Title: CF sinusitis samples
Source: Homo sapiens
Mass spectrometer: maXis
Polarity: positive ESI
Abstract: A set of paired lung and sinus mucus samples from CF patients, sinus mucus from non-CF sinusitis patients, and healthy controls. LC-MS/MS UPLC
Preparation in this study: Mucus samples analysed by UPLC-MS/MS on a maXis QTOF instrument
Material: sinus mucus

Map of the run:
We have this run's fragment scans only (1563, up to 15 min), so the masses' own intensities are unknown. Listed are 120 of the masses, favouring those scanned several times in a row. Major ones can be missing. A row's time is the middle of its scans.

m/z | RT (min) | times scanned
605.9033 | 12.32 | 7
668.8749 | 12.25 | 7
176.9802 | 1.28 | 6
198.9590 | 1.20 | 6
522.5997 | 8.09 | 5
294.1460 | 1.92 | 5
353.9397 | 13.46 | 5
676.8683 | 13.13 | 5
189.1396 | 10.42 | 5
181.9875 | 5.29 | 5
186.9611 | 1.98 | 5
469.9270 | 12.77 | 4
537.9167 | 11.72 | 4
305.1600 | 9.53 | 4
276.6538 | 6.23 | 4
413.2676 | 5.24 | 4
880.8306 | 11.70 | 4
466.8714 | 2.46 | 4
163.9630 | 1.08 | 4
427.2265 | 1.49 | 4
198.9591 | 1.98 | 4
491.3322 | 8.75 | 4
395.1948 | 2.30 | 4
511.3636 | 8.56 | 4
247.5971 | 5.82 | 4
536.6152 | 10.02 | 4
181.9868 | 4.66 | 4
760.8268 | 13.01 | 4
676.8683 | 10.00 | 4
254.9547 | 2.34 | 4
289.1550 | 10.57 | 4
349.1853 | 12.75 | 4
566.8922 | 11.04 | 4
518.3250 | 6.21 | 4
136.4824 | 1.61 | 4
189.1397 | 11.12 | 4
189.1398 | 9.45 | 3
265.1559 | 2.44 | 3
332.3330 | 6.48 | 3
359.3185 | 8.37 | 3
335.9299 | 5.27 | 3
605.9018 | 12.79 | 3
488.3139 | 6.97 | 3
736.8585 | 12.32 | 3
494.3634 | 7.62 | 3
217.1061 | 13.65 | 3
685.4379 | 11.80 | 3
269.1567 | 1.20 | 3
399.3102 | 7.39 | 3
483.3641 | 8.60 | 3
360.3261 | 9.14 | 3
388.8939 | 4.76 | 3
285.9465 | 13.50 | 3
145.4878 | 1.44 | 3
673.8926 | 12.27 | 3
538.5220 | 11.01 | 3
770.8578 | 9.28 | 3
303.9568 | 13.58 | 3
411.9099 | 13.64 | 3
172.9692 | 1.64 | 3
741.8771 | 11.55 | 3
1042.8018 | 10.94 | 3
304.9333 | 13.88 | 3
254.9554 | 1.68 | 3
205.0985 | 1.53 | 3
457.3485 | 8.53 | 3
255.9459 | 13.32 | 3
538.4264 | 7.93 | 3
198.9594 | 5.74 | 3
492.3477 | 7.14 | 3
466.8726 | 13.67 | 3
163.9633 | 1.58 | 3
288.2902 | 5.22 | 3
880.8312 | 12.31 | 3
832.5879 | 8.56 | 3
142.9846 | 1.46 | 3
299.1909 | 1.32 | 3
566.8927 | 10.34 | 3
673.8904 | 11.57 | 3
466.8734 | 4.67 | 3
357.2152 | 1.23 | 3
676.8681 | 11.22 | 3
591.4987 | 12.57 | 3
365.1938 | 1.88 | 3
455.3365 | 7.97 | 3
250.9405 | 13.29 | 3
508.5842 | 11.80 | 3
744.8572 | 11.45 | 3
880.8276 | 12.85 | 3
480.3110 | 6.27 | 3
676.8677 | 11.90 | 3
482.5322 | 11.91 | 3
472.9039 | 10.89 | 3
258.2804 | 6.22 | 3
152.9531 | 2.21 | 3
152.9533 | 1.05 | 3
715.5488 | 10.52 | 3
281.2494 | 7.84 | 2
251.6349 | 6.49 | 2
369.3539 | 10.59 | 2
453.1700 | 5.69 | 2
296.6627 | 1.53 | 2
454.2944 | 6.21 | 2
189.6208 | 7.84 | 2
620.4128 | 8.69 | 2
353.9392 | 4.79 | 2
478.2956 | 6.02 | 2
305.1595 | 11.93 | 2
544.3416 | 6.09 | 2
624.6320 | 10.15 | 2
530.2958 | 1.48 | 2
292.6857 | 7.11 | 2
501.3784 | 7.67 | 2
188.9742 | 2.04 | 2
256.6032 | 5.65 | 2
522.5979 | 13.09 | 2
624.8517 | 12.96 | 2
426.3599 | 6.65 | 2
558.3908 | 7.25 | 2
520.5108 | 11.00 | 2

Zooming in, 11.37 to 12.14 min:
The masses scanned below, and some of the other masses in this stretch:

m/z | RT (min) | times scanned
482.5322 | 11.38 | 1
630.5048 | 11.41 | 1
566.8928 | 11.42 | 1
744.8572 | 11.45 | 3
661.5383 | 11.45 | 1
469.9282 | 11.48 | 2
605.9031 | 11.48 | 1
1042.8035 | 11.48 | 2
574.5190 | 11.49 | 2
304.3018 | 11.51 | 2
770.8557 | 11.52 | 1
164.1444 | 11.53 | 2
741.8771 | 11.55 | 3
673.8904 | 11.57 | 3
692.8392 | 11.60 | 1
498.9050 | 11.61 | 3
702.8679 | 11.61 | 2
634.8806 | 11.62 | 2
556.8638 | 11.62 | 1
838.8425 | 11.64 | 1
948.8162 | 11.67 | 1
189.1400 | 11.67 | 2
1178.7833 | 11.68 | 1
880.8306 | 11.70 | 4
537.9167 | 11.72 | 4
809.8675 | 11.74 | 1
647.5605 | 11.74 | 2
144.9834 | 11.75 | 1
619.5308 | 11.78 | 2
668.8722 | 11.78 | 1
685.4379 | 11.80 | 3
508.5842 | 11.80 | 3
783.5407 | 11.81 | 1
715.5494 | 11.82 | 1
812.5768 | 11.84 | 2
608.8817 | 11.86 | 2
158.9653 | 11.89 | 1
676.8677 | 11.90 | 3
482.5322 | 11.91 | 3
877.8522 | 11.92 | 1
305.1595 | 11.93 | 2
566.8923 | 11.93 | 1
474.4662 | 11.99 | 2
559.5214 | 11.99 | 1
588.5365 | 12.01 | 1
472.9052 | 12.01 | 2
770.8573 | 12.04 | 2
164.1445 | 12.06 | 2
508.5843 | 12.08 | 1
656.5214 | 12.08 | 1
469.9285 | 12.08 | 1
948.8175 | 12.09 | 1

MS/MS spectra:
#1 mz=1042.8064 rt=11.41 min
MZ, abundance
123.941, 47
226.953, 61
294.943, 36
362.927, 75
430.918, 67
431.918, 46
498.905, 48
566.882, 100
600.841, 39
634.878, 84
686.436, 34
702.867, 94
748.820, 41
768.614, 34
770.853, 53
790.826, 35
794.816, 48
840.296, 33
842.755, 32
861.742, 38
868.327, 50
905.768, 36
Best ion formula, uncertain: C64H109NNaO8+. This ion alone may not settle the call. Some main peaks are unassigned, so the spectrum may be mixed.

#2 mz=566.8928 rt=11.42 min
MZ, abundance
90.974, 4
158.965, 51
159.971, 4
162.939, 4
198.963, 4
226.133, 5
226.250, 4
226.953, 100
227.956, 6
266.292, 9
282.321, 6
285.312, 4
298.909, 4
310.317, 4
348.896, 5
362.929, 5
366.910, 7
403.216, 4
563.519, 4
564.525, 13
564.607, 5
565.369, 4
Likely salt cluster ion. Estimated probability 0.65.

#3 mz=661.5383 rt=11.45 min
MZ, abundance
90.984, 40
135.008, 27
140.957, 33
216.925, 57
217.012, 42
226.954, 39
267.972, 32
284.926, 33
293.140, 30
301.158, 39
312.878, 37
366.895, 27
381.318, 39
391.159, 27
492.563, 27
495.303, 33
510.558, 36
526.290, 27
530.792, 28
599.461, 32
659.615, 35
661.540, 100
Likely inorganic or metal-containing ion. Estimated probability 0.65.

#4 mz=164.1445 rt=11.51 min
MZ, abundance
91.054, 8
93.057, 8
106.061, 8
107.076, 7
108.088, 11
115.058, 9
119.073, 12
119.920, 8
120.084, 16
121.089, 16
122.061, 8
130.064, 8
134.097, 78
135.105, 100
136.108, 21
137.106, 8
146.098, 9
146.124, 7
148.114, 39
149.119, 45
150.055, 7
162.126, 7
C11H18N+; most likely C11H17N as [M+H]+. No structure assigned. This scan alone may not settle the call. Estimated probability 0.91.
Fragment ions: 135.105 = C9H13N+•; 134.097 = C9H12N+ (loss of C2H6); 121.089 = C8H11N+•; 91.054 = C7H7+ (loss of C4H11N)

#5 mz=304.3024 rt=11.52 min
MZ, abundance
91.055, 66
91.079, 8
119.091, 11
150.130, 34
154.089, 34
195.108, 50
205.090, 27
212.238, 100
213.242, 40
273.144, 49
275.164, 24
Ion formula C21H38N+; adduct and structure open. Some main peaks are unassigned, so the spectrum may be mixed.

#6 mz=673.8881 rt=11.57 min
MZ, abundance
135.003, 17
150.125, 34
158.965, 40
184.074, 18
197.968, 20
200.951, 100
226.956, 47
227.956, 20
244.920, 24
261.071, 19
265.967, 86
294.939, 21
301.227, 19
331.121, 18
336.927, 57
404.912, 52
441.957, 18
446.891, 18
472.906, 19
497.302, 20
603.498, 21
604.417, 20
Likely inorganic or metal-containing ion. Estimated probability 0.65.

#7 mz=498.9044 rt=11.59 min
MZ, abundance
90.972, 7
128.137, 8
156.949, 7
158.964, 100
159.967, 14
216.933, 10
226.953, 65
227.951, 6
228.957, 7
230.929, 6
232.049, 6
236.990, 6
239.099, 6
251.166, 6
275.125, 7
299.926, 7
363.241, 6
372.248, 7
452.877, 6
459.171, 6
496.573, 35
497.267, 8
Likely salt cluster ion. Estimated probability 0.65.

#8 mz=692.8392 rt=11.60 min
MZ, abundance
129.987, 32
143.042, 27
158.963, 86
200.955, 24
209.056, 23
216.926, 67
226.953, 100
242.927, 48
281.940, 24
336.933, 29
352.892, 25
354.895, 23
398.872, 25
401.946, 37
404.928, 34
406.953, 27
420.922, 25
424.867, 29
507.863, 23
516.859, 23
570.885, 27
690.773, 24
Likely inorganic or metal-containing ion. Estimated probability 0.65.

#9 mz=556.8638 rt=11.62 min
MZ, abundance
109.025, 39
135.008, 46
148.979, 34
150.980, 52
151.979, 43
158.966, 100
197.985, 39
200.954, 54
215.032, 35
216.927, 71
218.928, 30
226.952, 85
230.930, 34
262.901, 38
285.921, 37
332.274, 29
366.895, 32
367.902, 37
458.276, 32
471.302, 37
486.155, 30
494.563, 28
Likely inorganic or metal-containing ion. Estimated probability 0.65.

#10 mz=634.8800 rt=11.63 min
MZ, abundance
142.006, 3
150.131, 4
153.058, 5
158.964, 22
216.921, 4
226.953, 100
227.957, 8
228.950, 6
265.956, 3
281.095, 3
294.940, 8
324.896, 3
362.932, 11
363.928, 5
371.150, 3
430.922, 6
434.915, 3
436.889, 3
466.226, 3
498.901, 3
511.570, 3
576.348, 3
Likely salt cluster ion. Estimated probability 0.80.

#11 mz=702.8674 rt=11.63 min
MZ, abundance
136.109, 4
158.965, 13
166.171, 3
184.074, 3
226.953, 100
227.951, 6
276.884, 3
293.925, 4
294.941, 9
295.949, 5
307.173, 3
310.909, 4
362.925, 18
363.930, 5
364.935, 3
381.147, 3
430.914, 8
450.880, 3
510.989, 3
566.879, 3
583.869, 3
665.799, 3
Likely salt cluster ion. Estimated probability 0.82.

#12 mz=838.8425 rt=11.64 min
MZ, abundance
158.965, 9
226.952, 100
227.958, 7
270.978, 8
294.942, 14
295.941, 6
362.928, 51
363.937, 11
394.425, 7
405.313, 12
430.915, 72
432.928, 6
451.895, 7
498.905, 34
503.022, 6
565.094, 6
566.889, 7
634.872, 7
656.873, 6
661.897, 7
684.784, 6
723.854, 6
Likely salt cluster ion. Estimated probability 0.71.

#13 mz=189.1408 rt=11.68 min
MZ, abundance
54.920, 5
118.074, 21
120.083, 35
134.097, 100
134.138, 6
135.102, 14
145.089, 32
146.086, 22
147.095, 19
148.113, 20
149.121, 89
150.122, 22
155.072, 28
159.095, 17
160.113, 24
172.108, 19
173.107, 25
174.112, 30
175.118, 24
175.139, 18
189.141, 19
C12H17N2+; most likely C12H16N2 as [M+H]+. No structure assigned. Estimated probability 0.73.
Fragment ions: 189.141 = C12H17N2+ precursor; 160.113 = C11H14N+ (loss of CH3N); 149.121 = C10H15N+•; 148.113 = C10H14N+ (loss of C2H3N); 146.086 = C9H10N2+•; 145.089 = C10H11N+•; 134.097 = C9H12N+ (loss of C3H5N)
Chance of each structure for C12H16N2 [M+H]+: 3-(N-ethyl-3-methylanilino)propanenitrile, CCN(CCC#N)c1cccc(C)c1 (0.35); not listed (0.65)

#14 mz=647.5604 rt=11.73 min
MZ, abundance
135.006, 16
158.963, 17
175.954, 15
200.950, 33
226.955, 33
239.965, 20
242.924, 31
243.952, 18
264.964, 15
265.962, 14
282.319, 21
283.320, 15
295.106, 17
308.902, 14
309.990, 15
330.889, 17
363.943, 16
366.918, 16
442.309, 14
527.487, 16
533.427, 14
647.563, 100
Likely inorganic or metal-containing ion. Estimated probability 0.65.

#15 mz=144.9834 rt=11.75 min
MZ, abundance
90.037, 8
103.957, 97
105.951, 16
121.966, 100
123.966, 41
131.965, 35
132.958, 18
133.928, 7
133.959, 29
Likely inorganic or metal-containing ion. Estimated probability 0.80.

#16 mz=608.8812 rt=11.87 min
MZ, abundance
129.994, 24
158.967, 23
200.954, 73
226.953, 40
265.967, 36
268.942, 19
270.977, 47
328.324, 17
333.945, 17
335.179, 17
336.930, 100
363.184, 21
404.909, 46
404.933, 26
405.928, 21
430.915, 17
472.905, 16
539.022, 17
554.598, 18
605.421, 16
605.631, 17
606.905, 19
Likely inorganic or metal-containing ion. Estimated probability 0.65.

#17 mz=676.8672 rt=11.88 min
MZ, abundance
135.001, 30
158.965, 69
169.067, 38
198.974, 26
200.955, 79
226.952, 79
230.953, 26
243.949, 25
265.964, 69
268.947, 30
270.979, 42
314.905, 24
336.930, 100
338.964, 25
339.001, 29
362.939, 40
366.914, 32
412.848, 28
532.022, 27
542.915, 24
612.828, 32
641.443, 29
Likely inorganic or metal-containing ion. Estimated probability 0.65.

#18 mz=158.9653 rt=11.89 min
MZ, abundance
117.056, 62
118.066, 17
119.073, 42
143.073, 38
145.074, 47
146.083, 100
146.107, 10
Not annotated.

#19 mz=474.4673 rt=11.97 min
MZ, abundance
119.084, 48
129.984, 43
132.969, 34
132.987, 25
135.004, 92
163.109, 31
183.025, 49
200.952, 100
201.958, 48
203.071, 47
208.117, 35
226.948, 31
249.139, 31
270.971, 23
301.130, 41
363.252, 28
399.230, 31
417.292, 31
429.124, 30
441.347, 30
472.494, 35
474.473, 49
Best ion formula, uncertain: C30H61NNaO+. This ion alone may not settle the call. Some main peaks are unassigned, so the spectrum may be mixed.

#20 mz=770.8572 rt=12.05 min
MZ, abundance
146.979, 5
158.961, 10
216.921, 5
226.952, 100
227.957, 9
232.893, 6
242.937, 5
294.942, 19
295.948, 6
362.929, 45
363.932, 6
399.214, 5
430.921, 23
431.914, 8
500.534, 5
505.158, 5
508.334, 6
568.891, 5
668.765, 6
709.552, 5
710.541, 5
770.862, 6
Reads as salt cluster ion (C11H7O18F6Na10+). This scan alone may not settle the call. Estimated probability 0.88.

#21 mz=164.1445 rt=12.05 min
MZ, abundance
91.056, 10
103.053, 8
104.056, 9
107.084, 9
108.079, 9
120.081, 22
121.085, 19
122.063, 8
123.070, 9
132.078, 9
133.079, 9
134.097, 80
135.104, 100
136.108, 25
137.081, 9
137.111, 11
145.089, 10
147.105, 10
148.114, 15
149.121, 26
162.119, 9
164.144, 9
C11H18N+; most likely C11H17N as [M+H]+. No structure assigned. Estimated probability 0.93. Class: Pyridines and derivatives. This scan alone may not settle the call.
Fragment ions: 164.144 = C11H18N+ precursor; 149.121 = C10H15N+•; 135.104 = C9H13N+•; 134.097 = C9H12N+ (loss of C2H6); 120.081 = C8H10N+ (loss of C3H8)

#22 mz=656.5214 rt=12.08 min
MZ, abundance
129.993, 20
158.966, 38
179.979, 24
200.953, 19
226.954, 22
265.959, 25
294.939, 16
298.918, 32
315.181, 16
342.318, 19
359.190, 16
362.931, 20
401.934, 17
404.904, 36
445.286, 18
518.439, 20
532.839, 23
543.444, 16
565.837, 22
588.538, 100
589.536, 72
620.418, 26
Likely inorganic or metal-containing ion. Estimated probability 0.65.

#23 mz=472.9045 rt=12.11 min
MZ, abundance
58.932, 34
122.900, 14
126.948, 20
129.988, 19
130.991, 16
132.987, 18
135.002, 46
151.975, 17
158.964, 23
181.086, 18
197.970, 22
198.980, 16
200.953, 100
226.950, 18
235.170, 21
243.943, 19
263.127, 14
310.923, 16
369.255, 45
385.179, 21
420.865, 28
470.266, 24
Likely inorganic or metal-containing ion. Estimated probability 0.65.

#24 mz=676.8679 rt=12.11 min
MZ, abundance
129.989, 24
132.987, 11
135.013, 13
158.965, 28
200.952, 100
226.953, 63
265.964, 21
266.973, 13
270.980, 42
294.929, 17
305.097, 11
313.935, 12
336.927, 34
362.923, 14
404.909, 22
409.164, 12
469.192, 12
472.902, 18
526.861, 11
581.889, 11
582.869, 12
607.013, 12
Likely inorganic or metal-containing ion. Estimated probability 0.65.

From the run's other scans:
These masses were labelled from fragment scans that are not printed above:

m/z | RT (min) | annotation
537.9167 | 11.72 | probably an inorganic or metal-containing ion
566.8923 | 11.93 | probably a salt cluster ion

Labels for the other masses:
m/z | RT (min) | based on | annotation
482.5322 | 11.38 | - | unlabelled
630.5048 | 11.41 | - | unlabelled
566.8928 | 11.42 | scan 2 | probably a salt cluster ion
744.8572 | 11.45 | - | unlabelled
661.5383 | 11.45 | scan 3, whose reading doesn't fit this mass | unlabelled
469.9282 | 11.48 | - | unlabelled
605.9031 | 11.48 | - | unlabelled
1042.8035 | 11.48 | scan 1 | tentatively C64H109NNaO8+ (the spectrum may be mixed)
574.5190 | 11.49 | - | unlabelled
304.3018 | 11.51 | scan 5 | probably C21H38N+ (the spectrum may be mixed)
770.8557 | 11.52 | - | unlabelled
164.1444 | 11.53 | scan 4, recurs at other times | probably C11H17N [M+H]+ (perhaps background, or a peak's tail)
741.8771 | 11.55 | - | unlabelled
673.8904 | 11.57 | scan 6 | probably an inorganic or metal-containing ion
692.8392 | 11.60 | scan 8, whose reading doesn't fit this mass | unlabelled
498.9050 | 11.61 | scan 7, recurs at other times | probably a salt cluster ion (perhaps background, or a peak's tail)
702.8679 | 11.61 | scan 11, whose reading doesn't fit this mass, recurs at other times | unlabelled (perhaps background, or a peak's tail)
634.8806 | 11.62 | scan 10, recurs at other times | probably a salt cluster ion (perhaps background, or a peak's tail)
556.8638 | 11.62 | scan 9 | probably an inorganic or metal-containing ion
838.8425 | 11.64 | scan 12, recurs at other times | probably a salt cluster ion (perhaps background, or a peak's tail)
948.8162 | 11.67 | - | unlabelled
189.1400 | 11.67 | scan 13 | probably C12H16N2 [M+H]+
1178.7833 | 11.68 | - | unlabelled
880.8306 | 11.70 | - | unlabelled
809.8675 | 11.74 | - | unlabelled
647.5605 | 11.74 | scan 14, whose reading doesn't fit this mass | unlabelled
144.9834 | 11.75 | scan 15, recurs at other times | probably an inorganic or metal-containing ion (perhaps background, or a peak's tail)
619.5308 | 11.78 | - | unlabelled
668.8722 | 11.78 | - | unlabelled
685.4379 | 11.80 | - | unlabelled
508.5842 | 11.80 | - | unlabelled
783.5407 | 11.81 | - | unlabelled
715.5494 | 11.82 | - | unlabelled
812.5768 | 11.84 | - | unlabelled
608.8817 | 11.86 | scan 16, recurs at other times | probably an inorganic or metal-containing ion (perhaps background, or a peak's tail)
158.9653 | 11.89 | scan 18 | unlabelled
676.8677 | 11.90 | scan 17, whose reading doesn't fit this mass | unlabelled
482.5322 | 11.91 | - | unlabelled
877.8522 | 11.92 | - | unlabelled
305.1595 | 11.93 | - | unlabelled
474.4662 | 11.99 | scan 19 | tentatively C30H61NNaO+ (the spectrum may be mixed)
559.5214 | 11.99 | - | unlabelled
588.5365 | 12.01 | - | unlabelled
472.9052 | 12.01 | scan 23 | probably an inorganic or metal-containing ion
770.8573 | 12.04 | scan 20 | probably a salt cluster ion
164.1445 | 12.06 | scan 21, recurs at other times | probably C11H17N [M+H]+ (perhaps background, or a peak's tail)
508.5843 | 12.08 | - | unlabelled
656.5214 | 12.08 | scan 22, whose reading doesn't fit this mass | unlabelled
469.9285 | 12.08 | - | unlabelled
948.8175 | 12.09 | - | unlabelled